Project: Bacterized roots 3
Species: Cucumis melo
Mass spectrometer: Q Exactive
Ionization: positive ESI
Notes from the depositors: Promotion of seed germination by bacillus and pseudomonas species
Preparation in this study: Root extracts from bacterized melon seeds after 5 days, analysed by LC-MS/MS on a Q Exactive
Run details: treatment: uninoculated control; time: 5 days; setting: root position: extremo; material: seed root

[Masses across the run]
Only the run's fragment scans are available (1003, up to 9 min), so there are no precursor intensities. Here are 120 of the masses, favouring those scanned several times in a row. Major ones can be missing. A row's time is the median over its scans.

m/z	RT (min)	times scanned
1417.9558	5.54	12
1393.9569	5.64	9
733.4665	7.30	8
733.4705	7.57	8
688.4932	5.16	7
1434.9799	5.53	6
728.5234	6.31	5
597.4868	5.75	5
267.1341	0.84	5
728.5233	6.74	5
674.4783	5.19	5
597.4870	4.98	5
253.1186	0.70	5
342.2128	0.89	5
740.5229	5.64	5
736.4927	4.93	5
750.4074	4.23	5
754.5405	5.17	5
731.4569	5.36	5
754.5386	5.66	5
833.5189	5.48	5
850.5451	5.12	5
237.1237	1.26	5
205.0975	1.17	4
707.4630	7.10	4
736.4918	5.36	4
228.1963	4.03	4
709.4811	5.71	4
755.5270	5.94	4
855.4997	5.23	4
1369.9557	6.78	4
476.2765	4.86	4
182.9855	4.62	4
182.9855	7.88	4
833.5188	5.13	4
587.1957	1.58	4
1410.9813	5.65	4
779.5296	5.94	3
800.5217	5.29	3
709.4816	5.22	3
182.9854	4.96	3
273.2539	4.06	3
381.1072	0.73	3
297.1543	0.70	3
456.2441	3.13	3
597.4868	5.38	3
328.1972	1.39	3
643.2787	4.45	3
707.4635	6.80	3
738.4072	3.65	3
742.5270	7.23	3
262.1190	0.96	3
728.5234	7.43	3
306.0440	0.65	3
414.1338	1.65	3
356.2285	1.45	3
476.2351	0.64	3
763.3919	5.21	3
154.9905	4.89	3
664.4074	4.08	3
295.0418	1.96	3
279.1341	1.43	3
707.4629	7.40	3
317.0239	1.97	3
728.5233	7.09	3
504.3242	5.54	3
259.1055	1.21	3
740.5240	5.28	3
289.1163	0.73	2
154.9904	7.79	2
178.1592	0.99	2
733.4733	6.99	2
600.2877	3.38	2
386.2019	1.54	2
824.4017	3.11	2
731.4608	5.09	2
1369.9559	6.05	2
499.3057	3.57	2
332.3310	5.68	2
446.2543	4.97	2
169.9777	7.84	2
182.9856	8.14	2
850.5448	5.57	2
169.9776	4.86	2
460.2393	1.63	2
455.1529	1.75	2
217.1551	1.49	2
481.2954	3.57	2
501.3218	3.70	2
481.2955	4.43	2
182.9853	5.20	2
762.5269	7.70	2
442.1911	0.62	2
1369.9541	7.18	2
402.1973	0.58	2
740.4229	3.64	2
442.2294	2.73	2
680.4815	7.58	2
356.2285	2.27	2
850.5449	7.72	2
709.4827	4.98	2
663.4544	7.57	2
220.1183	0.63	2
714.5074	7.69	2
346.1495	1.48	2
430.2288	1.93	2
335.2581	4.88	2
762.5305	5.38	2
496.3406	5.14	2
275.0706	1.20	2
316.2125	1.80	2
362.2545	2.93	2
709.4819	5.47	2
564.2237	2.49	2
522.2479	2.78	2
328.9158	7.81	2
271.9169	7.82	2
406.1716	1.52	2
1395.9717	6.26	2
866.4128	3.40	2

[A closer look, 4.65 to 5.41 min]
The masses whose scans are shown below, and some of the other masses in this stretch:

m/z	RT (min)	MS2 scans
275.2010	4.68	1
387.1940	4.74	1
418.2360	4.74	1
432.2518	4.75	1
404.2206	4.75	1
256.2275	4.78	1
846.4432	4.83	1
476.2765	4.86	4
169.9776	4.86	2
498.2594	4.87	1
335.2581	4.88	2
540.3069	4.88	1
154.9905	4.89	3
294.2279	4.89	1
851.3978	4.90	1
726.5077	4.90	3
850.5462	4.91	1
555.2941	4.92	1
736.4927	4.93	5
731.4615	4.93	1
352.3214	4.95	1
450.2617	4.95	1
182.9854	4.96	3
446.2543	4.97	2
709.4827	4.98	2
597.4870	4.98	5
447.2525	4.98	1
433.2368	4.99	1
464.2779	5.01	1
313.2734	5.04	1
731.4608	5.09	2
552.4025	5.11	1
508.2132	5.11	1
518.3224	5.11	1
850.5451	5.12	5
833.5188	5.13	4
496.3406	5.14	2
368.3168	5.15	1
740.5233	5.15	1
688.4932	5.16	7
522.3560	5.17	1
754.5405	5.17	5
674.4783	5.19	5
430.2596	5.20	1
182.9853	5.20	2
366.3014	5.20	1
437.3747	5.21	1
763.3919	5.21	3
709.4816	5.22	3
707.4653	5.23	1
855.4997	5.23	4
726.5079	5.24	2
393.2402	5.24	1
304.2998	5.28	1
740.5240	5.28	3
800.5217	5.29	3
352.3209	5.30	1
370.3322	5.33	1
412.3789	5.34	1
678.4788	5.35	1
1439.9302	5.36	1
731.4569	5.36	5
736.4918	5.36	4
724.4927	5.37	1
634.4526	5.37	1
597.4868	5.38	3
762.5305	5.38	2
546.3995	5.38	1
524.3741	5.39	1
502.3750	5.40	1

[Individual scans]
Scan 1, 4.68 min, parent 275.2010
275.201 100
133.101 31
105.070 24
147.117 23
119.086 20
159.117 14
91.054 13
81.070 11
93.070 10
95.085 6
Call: The ion is C18H27O2+. Estimated probability 1.00. Class: Fatty Acyls.
Peak formulas, by exact mass:
- 81.070 = C6H9+
- 91.054 = C7H7+
- 93.070 = C7H9+
- 95.085 = C7H11+
- 105.070 = C8H9+
- 119.086 = C9H11+
- 133.101 = C10H13+
- 147.117 = C11H15+
- 159.117 = C12H15+
- 275.201 = C18H27O2+ precursor

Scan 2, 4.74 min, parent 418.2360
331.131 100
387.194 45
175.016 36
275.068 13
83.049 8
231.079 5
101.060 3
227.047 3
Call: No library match. Formula candidates: C20H37NO6P+, score 0.67. Top candidate: [M+H]+ of C20H36NO6P. Under C20H37NO6P+: assigned product ions: 387.194 C19H32O6P+, 331.131 C15H24O6P+, 275.068 C11H16O6P+, 231.079 C10H16O4P+, 175.016 C6H8O4P+, 83.049 C5H7O+. Neutral losses: CH5N to 387.194.

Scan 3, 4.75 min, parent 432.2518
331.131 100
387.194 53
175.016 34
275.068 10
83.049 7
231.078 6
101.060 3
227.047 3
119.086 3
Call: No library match. Formula candidates: C21H39NO6P+, score 0.57. Top candidate: [M+H]+ of C21H38NO6P. Under C21H39NO6P+: assigned product ions: 387.194 C19H32O6P+, 331.131 C15H24O6P+, 275.068 C11H16O6P+, 231.078 C10H16O4P+, 175.016 C6H8O4P+, 83.049 C5H7O+. Neutral losses: C2H7N to 387.194.

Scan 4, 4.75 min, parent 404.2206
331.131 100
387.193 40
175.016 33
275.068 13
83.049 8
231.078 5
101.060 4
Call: Reads as metal adduct ion. Estimated probability 0.57.

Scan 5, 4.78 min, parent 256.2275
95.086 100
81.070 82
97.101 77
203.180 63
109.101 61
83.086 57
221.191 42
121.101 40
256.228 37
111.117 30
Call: The ion is C15H30NO2+. Estimated probability 0.99.
Peak formulas, by exact mass:
- 81.070 = C6H9+
- 83.086 = C6H11+
- 95.086 = C7H11+
- 97.101 = C7H13+
- 109.101 = C8H13+
- 111.117 = C8H15+
- 121.101 = C9H13+
- 203.180 = C15H23+
- 221.191 = C15H25O+
- 256.228 = C15H30NO2+ precursor

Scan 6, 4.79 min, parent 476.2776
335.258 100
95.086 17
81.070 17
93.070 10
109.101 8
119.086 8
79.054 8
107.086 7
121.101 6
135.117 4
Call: LPE 18:3, C23H42NO7P, [M+H]+; lysophosphatidylethanolamine by its class-specific fragments. Double-bond position and branching are not determined.
Peak formulas, by exact mass:
- 79.054 = C6H7+
- 81.070 = C6H9+
- 93.070 = C7H9+
- 95.086 = C7H11+
- 107.086 = C8H11+
- 109.101 = C8H13+
- 119.086 = C9H11+
- 121.101 = C9H13+
- 335.258 = C21H35O3+

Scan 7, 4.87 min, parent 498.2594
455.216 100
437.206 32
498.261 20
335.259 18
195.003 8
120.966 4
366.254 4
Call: Elutes with scan 6, and the two masses fit one molecule, C23H42NO7P, as [M+H]+ there and [M+Na]+ here. Tentatively the lipid LPE 18:3 (C23H42NO7P, [M+Na]+). Estimated probability 0.63.
Peak formulas, by exact mass:
- 195.003 = C3H9NaO6P+
- 335.259 = C21H35O3+
- 437.206 = C21H35NaO6P+
- 455.216 = C21H37NaO7P+
- 498.261 = C23H42NNaO7P+ precursor

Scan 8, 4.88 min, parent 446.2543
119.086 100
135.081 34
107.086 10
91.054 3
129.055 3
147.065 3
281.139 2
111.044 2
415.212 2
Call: The ion is C25H36NO6+. Estimated probability 1.00.
Peak formulas, by exact mass:
- 107.086 = C8H11+
- 119.086 = C9H11+
- 135.081 = C9H11O+

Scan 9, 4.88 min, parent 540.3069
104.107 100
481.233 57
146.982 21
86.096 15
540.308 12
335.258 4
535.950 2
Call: Ion C26H48NNaO7P+, likely [M+Na]+ of C26H48NO7P; structure open. Estimated probability 0.99. Class: Glycerophospholipids.
Peak formulas, by exact mass:
- 86.096 = C5H12N+
- 104.107 = C5H14NO+
- 146.982 = C2H5NaO4P+
- 481.233 = C23H39NaO7P+
- 540.308 = C26H48NNaO7P+ precursor

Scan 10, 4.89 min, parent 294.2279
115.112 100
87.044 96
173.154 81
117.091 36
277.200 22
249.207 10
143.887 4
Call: Ion C14H32NO5+, likely [M+NH4]+ of C14H28O5; structure open. Estimated probability 0.98.
Chance of each structure for C14H28O5 [M+NH4]+:
- 2-[2-(2-butoxypropoxy)propoxy]propyl formate, CCCCOC(C)COC(C)COC(C)COC=O 0.09
- CCCCOCC(C)OCC(C)OCC(C)OC=O (in silico) 0.07
- CCCCOCCCOCCCOCCCOC=O (in silico) 0.03
- 2-[2-(2-butan-2-yloxypropoxy)propoxy]propyl formate, CCC(C)OC(C)COC(C)COC(C)COC=O 0.03
- none of these 0.78
Peak formulas, by exact mass:
- 87.044 = C4H7O2+
- 115.112 = C7H15O+
- 117.091 = C6H13O2+
- 173.154 = C10H21O2+
- 249.207 = C13H29O4+
- 277.200 = C14H29O5+

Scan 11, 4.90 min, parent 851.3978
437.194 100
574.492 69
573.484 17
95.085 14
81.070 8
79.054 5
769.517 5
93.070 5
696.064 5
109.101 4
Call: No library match. Formula: undetermined. Low-mass fragments fit 95.085 C7H11+, 81.070 C6H9+, 79.054 C6H7+.

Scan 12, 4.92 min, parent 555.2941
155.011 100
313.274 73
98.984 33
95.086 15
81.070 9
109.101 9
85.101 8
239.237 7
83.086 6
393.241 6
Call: Probably LPI 16:0, C25H49O12P, as [M+H-H2O]+. Estimated probability 0.83.
Peak formulas, by exact mass:
- 81.070 = C6H9+
- 83.086 = C6H11+
- 85.101 = C6H13+
- 95.086 = C7H11+
- 98.984 = H4O4P+
- 109.101 = C8H13+
- 155.011 = C3H8O5P+
- 239.237 = C16H31O+
- 313.274 = C19H37O3+
- 393.241 = C19H38O6P+

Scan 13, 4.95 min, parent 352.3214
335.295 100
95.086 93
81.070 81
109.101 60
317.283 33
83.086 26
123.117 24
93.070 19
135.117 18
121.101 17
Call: Tentatively the lipid FA 22:3 (C22H38O2, [M+NH4]+). Estimated probability 0.54.
Peak formulas, by exact mass:
- 81.070 = C6H9+
- 83.086 = C6H11+
- 93.070 = C7H9+
- 95.086 = C7H11+
- 109.101 = C8H13+
- 121.101 = C9H13+
- 123.117 = C9H15+
- 135.117 = C10H15+
- 317.283 = C22H37O+
- 335.295 = C22H39O2+

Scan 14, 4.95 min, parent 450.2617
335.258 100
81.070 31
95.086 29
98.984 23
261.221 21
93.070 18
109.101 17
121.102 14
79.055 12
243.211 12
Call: The ion is C21H41NO7P+. Estimated probability 0.99. Class: Glycerophospholipids.
Peak formulas, by exact mass:
- 79.055 = C6H7+
- 81.070 = C6H9+
- 93.070 = C7H9+
- 95.086 = C7H11+
- 98.984 = H4O4P+
- 109.101 = C8H13+
- 121.102 = C9H13+
- 243.211 = C18H27+
- 261.221 = C18H29O+

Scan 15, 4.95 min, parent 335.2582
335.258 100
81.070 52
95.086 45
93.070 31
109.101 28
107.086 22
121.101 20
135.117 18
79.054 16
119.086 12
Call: The ion is C21H35O3+. Estimated probability 1.00.
Peak formulas, by exact mass:
- 79.054 = C6H7+
- 81.070 = C6H9+
- 93.070 = C7H9+
- 95.086 = C7H11+
- 107.086 = C8H11+
- 109.101 = C8H13+
- 119.086 = C9H11+
- 121.101 = C9H13+
- 135.117 = C10H15+
- 335.258 = C21H35O3+ precursor

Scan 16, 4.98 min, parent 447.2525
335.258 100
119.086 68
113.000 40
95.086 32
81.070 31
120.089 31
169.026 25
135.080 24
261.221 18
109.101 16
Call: Ion C22H40O7P+, likely [M+H]+ of C22H39O7P; structure open. Estimated probability 0.86.
Chance of each structure for C22H39O7P [M+H]+:
- CCC=CCC=CCC=CCCCCCCCC(=O)OCC(O)COP(=O)(O)OC (in silico) 0.11
- CCC=CCC=CCC=CCCCCCCCC(=O)OC(CO)COP(=O)(O)OC (in silico) 0.06
- none of these 0.83
Peak formulas, by exact mass:
- 81.070 = C6H9+
- 95.086 = C7H11+
- 109.101 = C8H13+
- 113.000 = CH6O4P+
- 119.086 = C9H11+
- 135.080 = C9H11O+
- 169.026 = C4H10O5P+
- 261.221 = C18H29O+
- 335.258 = C21H35O3+

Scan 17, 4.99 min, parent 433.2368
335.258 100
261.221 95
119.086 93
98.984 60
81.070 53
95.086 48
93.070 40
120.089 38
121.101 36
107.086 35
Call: Ion C21H38O7P+, likely [M+H]+ of C21H37O7P; structure open. Estimated probability 0.89. Class: Glycerophospholipids.
Peak formulas, by exact mass:
- 81.070 = C6H9+
- 93.070 = C7H9+
- 95.086 = C7H11+
- 98.984 = H4O4P+
- 107.086 = C8H11+
- 119.086 = C9H11+
- 121.101 = C9H13+
- 261.221 = C18H29O+
- 335.258 = C21H35O3+

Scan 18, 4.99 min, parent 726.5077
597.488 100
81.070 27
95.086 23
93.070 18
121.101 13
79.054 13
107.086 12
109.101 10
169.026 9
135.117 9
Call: [M+NH4]+ of C40H69O8P; a weak lead is CCC=CCC=CCC=CCCCCCCCC(=O)OC(COC(=O)CCCCCCCC=CCC=CCCCCC)COP(=O)(O)OC or something close to it. Estimated probability 0.66. Class: Glycerophospholipids.
Peak formulas, by exact mass:
- 79.054 = C6H7+
- 81.070 = C6H9+
- 93.070 = C7H9+
- 95.086 = C7H11+
- 107.086 = C8H11+
- 109.101 = C8H13+
- 121.101 = C9H13+
- 135.117 = C10H15+
- 169.026 = C4H10O5P+

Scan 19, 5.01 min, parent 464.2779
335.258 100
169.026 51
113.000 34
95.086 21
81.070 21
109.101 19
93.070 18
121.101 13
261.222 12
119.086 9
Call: Comes out with scan 16, and together they fit one molecule, C22H39O7P, as [M+H]+ there and [M+NH4]+ here. The ion is then C22H43NO7P+.
Chance of each structure for C22H39O7P [M+NH4]+:
- CCC=CCC=CCC=CCCCCCCCC(=O)OCC(O)COP(=O)(O)OC (in silico) 0.16
- CCC=CCC=CCC=CCCCCCCCC(=O)OC(CO)COP(=O)(O)OC (in silico) 0.03
- none of these 0.81
Peak formulas, by exact mass:
- 81.070 = C6H9+
- 93.070 = C7H9+
- 95.086 = C7H11+
- 109.101 = C8H13+
- 113.000 = CH6O4P+
- 119.086 = C9H11+
- 121.101 = C9H13+
- 169.026 = C4H10O5P+
- 261.222 = C18H29O+
- 335.258 = C21H35O3+

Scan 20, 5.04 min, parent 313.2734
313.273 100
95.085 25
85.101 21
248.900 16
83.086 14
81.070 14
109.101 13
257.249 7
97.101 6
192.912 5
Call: Probably MG 16:0, C19H38O4, as [M+H-H2O]+. Estimated probability 0.72.
Peak formulas, by exact mass:
- 81.070 = C6H9+
- 83.086 = C6H11+
- 85.101 = C6H13+
- 95.085 = C7H11+
- 97.101 = C7H13+
- 109.101 = C8H13+
- 313.273 = C19H37O3+ precursor

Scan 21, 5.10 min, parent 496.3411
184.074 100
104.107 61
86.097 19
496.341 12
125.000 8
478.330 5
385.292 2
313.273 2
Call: Level 3: LPC 16:0 | C24H50NO7P | [M+H]+.
Peak formulas, by exact mass:
- 86.097 = C5H12N+
- 104.107 = C5H14NO+
- 125.000 = C2H6O4P+
- 184.074 = C5H15NO4P+
- 478.330 = C24H49NO6P+
- 496.341 = C24H51NO7P+ precursor

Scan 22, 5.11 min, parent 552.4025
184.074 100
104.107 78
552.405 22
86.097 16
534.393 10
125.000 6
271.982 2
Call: Lipid: LPC 20:0 (C28H58NO7P, [M+H]+).
Peak formulas, by exact mass:
- 86.097 = C5H12N+
- 104.107 = C5H14NO+
- 125.000 = C2H6O4P+
- 184.074 = C5H15NO4P+
- 534.393 = C28H57NO6P+
- 552.405 = C28H59NO7P+ precursor

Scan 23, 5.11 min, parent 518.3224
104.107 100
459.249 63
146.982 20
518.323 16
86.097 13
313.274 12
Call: Elutes with scan 21, and the two masses fit one molecule, C24H50NO7P, as [M+H]+ there and [M+Na]+ here. Lipid LPC 16:0 (C24H50NO7P, [M+Na]+), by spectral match. Branching and the place of the chain on the backbone are not determined. Compound class: lysophosphatidylcholine.
Peak formulas, by exact mass:
- 86.097 = C5H12N+
- 104.107 = C5H14NO+
- 146.982 = C2H5NaO4P+
- 313.274 = C19H37O3+
- 459.249 = C21H41NaO7P+
- 518.323 = C24H50NNaO7P+ precursor

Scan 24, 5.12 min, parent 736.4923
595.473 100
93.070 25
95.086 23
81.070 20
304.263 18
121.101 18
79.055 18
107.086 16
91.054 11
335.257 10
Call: phosphatidylethanolamine; PE 36:6; C41H70NO8P; [M+H]+. Only the total of carbons and double bonds is known.
Peak formulas, by exact mass:
- 79.055 = C6H7+
- 81.070 = C6H9+
- 91.054 = C7H7+
- 93.070 = C7H9+
- 95.086 = C7H11+
- 107.086 = C8H11+
- 121.101 = C9H13+
- 304.263 = C20H34NO+
- 335.257 = C21H35O3+
- 595.473 = C39H63O4+

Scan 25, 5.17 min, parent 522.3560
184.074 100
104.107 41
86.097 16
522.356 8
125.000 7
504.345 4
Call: Fragments are those of a lysophosphatidylcholine. Mass fits LPC 18:1, C26H52NO7P, as [M+H]+. Double-bond position and branching are not determined.
Peak formulas, by exact mass:
- 86.097 = C5H12N+
- 104.107 = C5H14NO+
- 125.000 = C2H6O4P+
- 184.074 = C5H15NO4P+
- 504.345 = C26H51NO6P+
- 522.356 = C26H53NO7P+ precursor

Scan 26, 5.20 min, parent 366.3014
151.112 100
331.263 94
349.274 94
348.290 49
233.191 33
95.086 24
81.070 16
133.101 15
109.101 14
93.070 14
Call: The ion is C22H40NO3+. Estimated probability 0.99.
Peak formulas, by exact mass:
- 81.070 = C6H9+
- 93.070 = C7H9+
- 95.086 = C7H11+
- 109.101 = C8H13+
- 133.101 = C10H13+
- 151.112 = C10H15O+
- 233.191 = C16H25O+
- 331.263 = C22H35O2+
- 348.290 = C22H38NO2+
- 349.274 = C22H37O3+

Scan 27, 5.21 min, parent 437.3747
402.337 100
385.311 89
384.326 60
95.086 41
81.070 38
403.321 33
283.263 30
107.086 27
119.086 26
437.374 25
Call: Best formula C26H48N2O3 as [M+H]+; not identified further.
Peak formulas, by exact mass:
- 81.070 = C6H9+
- 95.086 = C7H11+
- 107.086 = C8H11+
- 119.086 = C9H11+
- 283.263 = C18H35O2+
- 384.326 = C26H42NO+
- 402.337 = C26H44NO2+
- 437.374 = C26H49N2O3+ precursor

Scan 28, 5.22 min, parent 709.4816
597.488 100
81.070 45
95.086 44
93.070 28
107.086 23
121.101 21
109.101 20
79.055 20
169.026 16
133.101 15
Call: [M+H]+ of C40H69O8P; a weak lead is CCC=CCC=CCC=CCCCCCCCC(=O)OC(COC(=O)CCCCCCCC=CCC=CCCCCC)COP(=O)(O)OC or something close to it. Estimated probability 0.56. Class: Glycerophospholipids.
Peak formulas, by exact mass:
- 79.055 = C6H7+
- 81.070 = C6H9+
- 93.070 = C7H9+
- 95.086 = C7H11+
- 107.086 = C8H11+
- 109.101 = C8H13+
- 121.101 = C9H13+
- 133.101 = C10H13+
- 169.026 = C4H10O5P+
- 597.488 = C39H65O4+

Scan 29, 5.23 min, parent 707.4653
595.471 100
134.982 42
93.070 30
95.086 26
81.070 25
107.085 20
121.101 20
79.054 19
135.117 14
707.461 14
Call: Ion C38H69NaO8P+, likely [M+Na]+ of C38H69O8P; structure open. Estimated probability 0.86. Class: Glycerophospholipids.
Peak formulas, by exact mass:
- 79.054 = C6H7+
- 81.070 = C6H9+
- 93.070 = C7H9+
- 95.086 = C7H11+
- 107.085 = C8H11+
- 121.101 = C9H13+
- 134.982 = CH5NaO4P+
- 135.117 = C10H15+
- 707.461 = C38H69NaO8P+ precursor

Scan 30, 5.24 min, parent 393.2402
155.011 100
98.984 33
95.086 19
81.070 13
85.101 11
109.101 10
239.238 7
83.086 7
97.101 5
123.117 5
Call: The ion is C19H38O6P+. Estimated probability 0.99. Class: Glycerophospholipids.
Peak formulas, by exact mass:
- 81.070 = C6H9+
- 83.086 = C6H11+
- 85.101 = C6H13+
- 95.086 = C7H11+
- 97.101 = C7H13+
- 98.984 = H4O4P+
- 109.101 = C8H13+
- 123.117 = C9H15+
- 155.011 = C3H8O5P+
- 239.238 = C16H31O+

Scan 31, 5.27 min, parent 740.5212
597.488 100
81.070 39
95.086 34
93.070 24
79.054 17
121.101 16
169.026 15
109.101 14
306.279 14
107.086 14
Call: Tentative composition C41H75NO8P+. Estimated probability 0.66.
Peak formulas, by exact mass:
- 79.054 = C6H7+
- 81.070 = C6H9+
- 93.070 = C7H9+
- 95.086 = C7H11+
- 107.086 = C8H11+
- 109.101 = C8H13+
- 121.101 = C9H13+
- 169.026 = C4H10O5P+
- 306.279 = C20H36NO+

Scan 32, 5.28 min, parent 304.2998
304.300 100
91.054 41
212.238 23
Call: Benzododecinium, CCCCCCCCCCCC[N+](C)(C)Cc1ccccc1 or a close isomer (C21H38N, [M]+). Estimated probability 0.97. Class: Benzene and substituted derivatives.
Peak formulas, by exact mass:
- 91.054 = C7H7+
- 212.238 = C14H30N+
- 304.300 = C21H38N+ precursor

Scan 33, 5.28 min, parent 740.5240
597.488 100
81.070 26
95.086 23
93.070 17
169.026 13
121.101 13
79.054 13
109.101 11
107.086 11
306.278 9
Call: Tentative composition C41H75NO8P+. Estimated probability 0.66.
Peak formulas, by exact mass:
- 79.054 = C6H7+
- 81.070 = C6H9+
- 93.070 = C7H9+
- 95.086 = C7H11+
- 107.086 = C8H11+
- 109.101 = C8H13+
- 121.101 = C9H13+
- 169.026 = C4H10O5P+
- 306.278 = C20H36NO+

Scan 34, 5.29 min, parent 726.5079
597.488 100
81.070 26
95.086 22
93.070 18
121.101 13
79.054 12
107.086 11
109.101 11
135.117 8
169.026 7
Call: [M+NH4]+ of C40H69O8P; a weak lead is CCC=CCC=CCC=CCCCCCCCC(=O)OC(COC(=O)CCCCCCCC=CCC=CCCCCC)COP(=O)(O)OC or something close to it. Estimated probability 0.66. Class: Glycerophospholipids.
Peak formulas, by exact mass:
- 79.054 = C6H7+
- 81.070 = C6H9+
- 93.070 = C7H9+
- 95.086 = C7H11+
- 107.086 = C8H11+
- 109.101 = C8H13+
- 121.101 = C9H13+
- 135.117 = C10H15+
- 169.026 = C4H10O5P+

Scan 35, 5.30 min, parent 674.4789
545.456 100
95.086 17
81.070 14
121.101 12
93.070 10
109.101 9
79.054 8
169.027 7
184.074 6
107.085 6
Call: The ion is C36H69NO8P+. Estimated probability 0.95. Class: Glycerophospholipids. A better scan would help confirm this.
Peak formulas, by exact mass:
- 79.054 = C6H7+
- 81.070 = C6H9+
- 93.070 = C7H9+
- 95.086 = C7H11+
- 107.085 = C8H11+
- 109.101 = C8H13+
- 121.101 = C9H13+
- 169.027 = C4H10O5P+
- 184.074 = C5H15NO4P+
- 545.456 = C35H61O4+

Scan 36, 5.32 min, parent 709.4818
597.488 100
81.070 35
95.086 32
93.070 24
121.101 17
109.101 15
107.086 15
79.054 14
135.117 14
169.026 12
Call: [M+H]+ of C40H69O8P; a weak lead is CCC=CCC=CCC=CCCCCCCCC(=O)OC(COC(=O)CCCCCCCC=CCC=CCCCCC)COP(=O)(O)OC or something close to it. Estimated probability 0.56. Class: Glycerophospholipids.
Peak formulas, by exact mass:
- 79.054 = C6H7+
- 81.070 = C6H9+
- 93.070 = C7H9+
- 95.086 = C7H11+
- 107.086 = C8H11+
- 109.101 = C8H13+
- 121.101 = C9H13+
- 135.117 = C10H15+
- 169.026 = C4H10O5P+
- 597.488 = C39H65O4+

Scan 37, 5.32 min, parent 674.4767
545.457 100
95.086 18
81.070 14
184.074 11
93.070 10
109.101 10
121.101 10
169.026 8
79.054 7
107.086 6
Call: The ion is C36H69NO8P+. Estimated probability 0.98. Class: Glycerophospholipids.
Chance of each structure for C36H65O8P [M+NH4]+:
- CCC=CCC=CCC=CCCCCCCCC(=O)OC(COC(=O)CCCCCCCCCCCCC)COP(=O)(O)OC 0.26
- none of these 0.74
Peak formulas, by exact mass:
- 79.054 = C6H7+
- 81.070 = C6H9+
- 93.070 = C7H9+
- 95.086 = C7H11+
- 107.086 = C8H11+
- 109.101 = C8H13+
- 121.101 = C9H13+
- 169.026 = C4H10O5P+
- 184.074 = C5H15NO4P+
- 545.457 = C35H61O4+

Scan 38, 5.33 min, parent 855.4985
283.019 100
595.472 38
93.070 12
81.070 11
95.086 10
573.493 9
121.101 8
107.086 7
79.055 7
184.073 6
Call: Probably PI 34:3, C43H77O13P, as [M+Na]+. Another ion of the same compound would help confirm this. Estimated probability 0.82.
Peak formulas, by exact mass:
- 79.055 = C6H7+
- 81.070 = C6H9+
- 93.070 = C7H9+
- 95.086 = C7H11+
- 107.086 = C8H11+
- 121.101 = C9H13+
- 283.019 = C6H13NaO9P+

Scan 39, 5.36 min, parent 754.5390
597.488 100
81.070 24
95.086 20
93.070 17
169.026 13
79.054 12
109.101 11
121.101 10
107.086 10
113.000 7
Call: Probably PA 39:5, C42H73O8P, as [M+NH4]+. Estimated probability 0.81.
Peak formulas, by exact mass:
- 79.054 = C6H7+
- 81.070 = C6H9+
- 93.070 = C7H9+
- 95.086 = C7H11+
- 107.086 = C8H11+
- 109.101 = C8H13+
- 113.000 = CH6O4P+
- 121.101 = C9H13+
- 169.026 = C4H10O5P+

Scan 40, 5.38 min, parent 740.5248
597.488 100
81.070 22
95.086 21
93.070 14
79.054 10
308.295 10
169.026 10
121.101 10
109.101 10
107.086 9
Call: Tentative composition C41H75NO8P+. Estimated probability 0.66.
Peak formulas, by exact mass:
- 79.054 = C6H7+
- 81.070 = C6H9+
- 93.070 = C7H9+
- 95.086 = C7H11+
- 107.086 = C8H11+
- 109.101 = C8H13+
- 121.101 = C9H13+
- 169.026 = C4H10O5P+
- 308.295 = C20H38NO+

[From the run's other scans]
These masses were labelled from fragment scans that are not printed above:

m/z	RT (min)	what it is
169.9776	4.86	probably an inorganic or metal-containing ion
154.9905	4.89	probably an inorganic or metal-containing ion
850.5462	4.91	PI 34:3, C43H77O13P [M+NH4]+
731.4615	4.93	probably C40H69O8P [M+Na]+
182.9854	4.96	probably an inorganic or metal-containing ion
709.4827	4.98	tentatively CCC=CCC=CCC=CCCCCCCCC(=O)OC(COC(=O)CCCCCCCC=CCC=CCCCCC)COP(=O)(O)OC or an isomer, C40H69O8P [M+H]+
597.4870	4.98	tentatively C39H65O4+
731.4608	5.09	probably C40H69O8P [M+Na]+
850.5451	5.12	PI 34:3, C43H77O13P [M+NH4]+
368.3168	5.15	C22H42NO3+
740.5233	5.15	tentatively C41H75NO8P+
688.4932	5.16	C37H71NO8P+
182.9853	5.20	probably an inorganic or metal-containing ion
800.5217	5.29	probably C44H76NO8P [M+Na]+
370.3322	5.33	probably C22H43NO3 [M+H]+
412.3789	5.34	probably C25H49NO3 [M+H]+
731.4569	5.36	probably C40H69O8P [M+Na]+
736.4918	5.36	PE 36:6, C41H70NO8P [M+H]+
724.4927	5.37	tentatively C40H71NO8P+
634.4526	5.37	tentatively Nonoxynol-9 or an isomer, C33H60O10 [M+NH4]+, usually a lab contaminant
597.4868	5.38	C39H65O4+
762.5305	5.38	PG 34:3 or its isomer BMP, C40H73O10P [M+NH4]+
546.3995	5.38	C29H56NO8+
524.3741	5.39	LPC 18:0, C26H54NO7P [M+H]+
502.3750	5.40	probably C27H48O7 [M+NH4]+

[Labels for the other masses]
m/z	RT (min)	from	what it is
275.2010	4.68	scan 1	C18H27O2+
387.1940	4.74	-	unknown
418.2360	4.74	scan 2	unknown
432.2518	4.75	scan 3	unknown
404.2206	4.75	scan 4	probably a metal adduct ion
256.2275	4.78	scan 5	C15H30NO2+
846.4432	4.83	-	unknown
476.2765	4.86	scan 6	LPE 18:3, C23H42NO7P [M+H]+
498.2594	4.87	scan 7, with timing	probably [M+Na]+ of the molecule that gives 476.2765 (LPE 18:3)
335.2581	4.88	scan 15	C21H35O3+
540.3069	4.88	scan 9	probably C26H48NO7P [M+Na]+
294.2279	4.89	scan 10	probably C14H28O5 [M+NH4]+
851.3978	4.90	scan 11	unknown
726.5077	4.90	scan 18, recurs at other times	tentatively CCC=CCC=CCC=CCCCCCCCC(=O)OC(COC(=O)CCCCCCCC=CCC=CCCCCC)COP(=O)(O)OC or an isomer, C40H69O8P [M+NH4]+ (perhaps background, or a peak's tail)
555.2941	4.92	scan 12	likely LPI 16:0, C25H49O12P [M+H-H2O]+
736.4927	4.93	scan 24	PE 36:6, C41H70NO8P [M+H]+
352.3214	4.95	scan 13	tentatively FA 22:3, C22H38O2 [M+NH4]+
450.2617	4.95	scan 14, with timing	probably [M+NH4]+ of the molecule that gives 433.2368 (C21H37O7P)
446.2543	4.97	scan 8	C25H36NO6+
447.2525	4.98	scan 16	probably C22H39O7P [M+H]+
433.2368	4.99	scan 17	probably C21H37O7P [M+H]+
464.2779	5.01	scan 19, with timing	probably [M+NH4]+ of the molecule that gives 447.2525 (C22H39O7P)
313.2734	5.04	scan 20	likely MG 16:0, C19H38O4 [M+H-H2O]+
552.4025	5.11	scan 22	LPC 20:0, C28H58NO7P [M+H]+
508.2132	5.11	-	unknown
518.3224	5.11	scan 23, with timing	probably [M+Na]+ of the molecule that gives 496.3406 (LPC 16:0)
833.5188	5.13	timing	probably [M+H]+ of the molecule that gives 850.5451 (PI 34:3)
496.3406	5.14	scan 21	LPC 16:0, C24H50NO7P [M+H]+
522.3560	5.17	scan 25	LPC 18:1, C26H52NO7P [M+H]+
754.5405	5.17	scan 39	likely PA 39:5, C42H73O8P [M+NH4]+
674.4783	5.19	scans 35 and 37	probably C36H69NO8P+
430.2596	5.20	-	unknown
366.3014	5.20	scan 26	C22H40NO3+
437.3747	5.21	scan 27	probably C26H48N2O3 [M+H]+
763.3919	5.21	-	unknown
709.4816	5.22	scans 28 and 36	tentatively CCC=CCC=CCC=CCCCCCCCC(=O)OC(COC(=O)CCCCCCCC=CCC=CCCCCC)COP(=O)(O)OC or an isomer, C40H69O8P [M+H]+
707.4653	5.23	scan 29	probably C38H69O8P [M+Na]+
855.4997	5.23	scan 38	likely PI 34:3, C43H77O13P [M+Na]+
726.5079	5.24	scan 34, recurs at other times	tentatively CCC=CCC=CCC=CCCCCCCCC(=O)OC(COC(=O)CCCCCCCC=CCC=CCCCCC)COP(=O)(O)OC or an isomer, C40H69O8P [M+NH4]+ (perhaps background, or a peak's tail)
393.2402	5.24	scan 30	C19H38O6P+
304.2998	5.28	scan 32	Benzododecinium or an isomer, C21H38N [M]+, usually a lab contaminant
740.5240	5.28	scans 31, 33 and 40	tentatively C41H75NO8P+
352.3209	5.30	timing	probably [M+H-H2O]+ of the molecule that gives 370.3322 (C22H43NO3)
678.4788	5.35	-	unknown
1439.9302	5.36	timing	probably [2M+Na]+ of the molecule that gives 731.4569 (C40H69O8P)

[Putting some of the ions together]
- At 4.86 min, 2 masses probably come from one molecule, LPE 18:3 (C23H42NO7P): 476.2765 [M+H]+ and 498.2594 [M+Na]+.
- At 4.98 min, 2 masses probably come from one molecule, C22H39O7P: 447.2525 [M+H]+ and 464.2779 [M+NH4]+.
- At 4.99 min, 2 masses probably come from one molecule, C21H37O7P: 433.2368 [M+H]+ and 450.2617 [M+NH4]+.
- At 5.12 min, 2 masses probably come from one molecule, PI 34:3 (C43H77O13P): 850.5451 [M+NH4]+ and 833.5188 [M+H]+.
- At 5.14 min, 2 masses probably come from one molecule, LPC 16:0 (C24H50NO7P): 496.3406 [M+H]+ and 518.3224 [M+Na]+.
- At 5.33 min, 2 masses probably come from one molecule, C22H43NO3: 370.3322 [M+H]+ and 352.3209 [M+H-H2O]+.
- At 5.36 min, 2 masses probably come from one molecule, C40H69O8P: 731.4569 [M+Na]+ and 1439.9302 [2M+Na]+.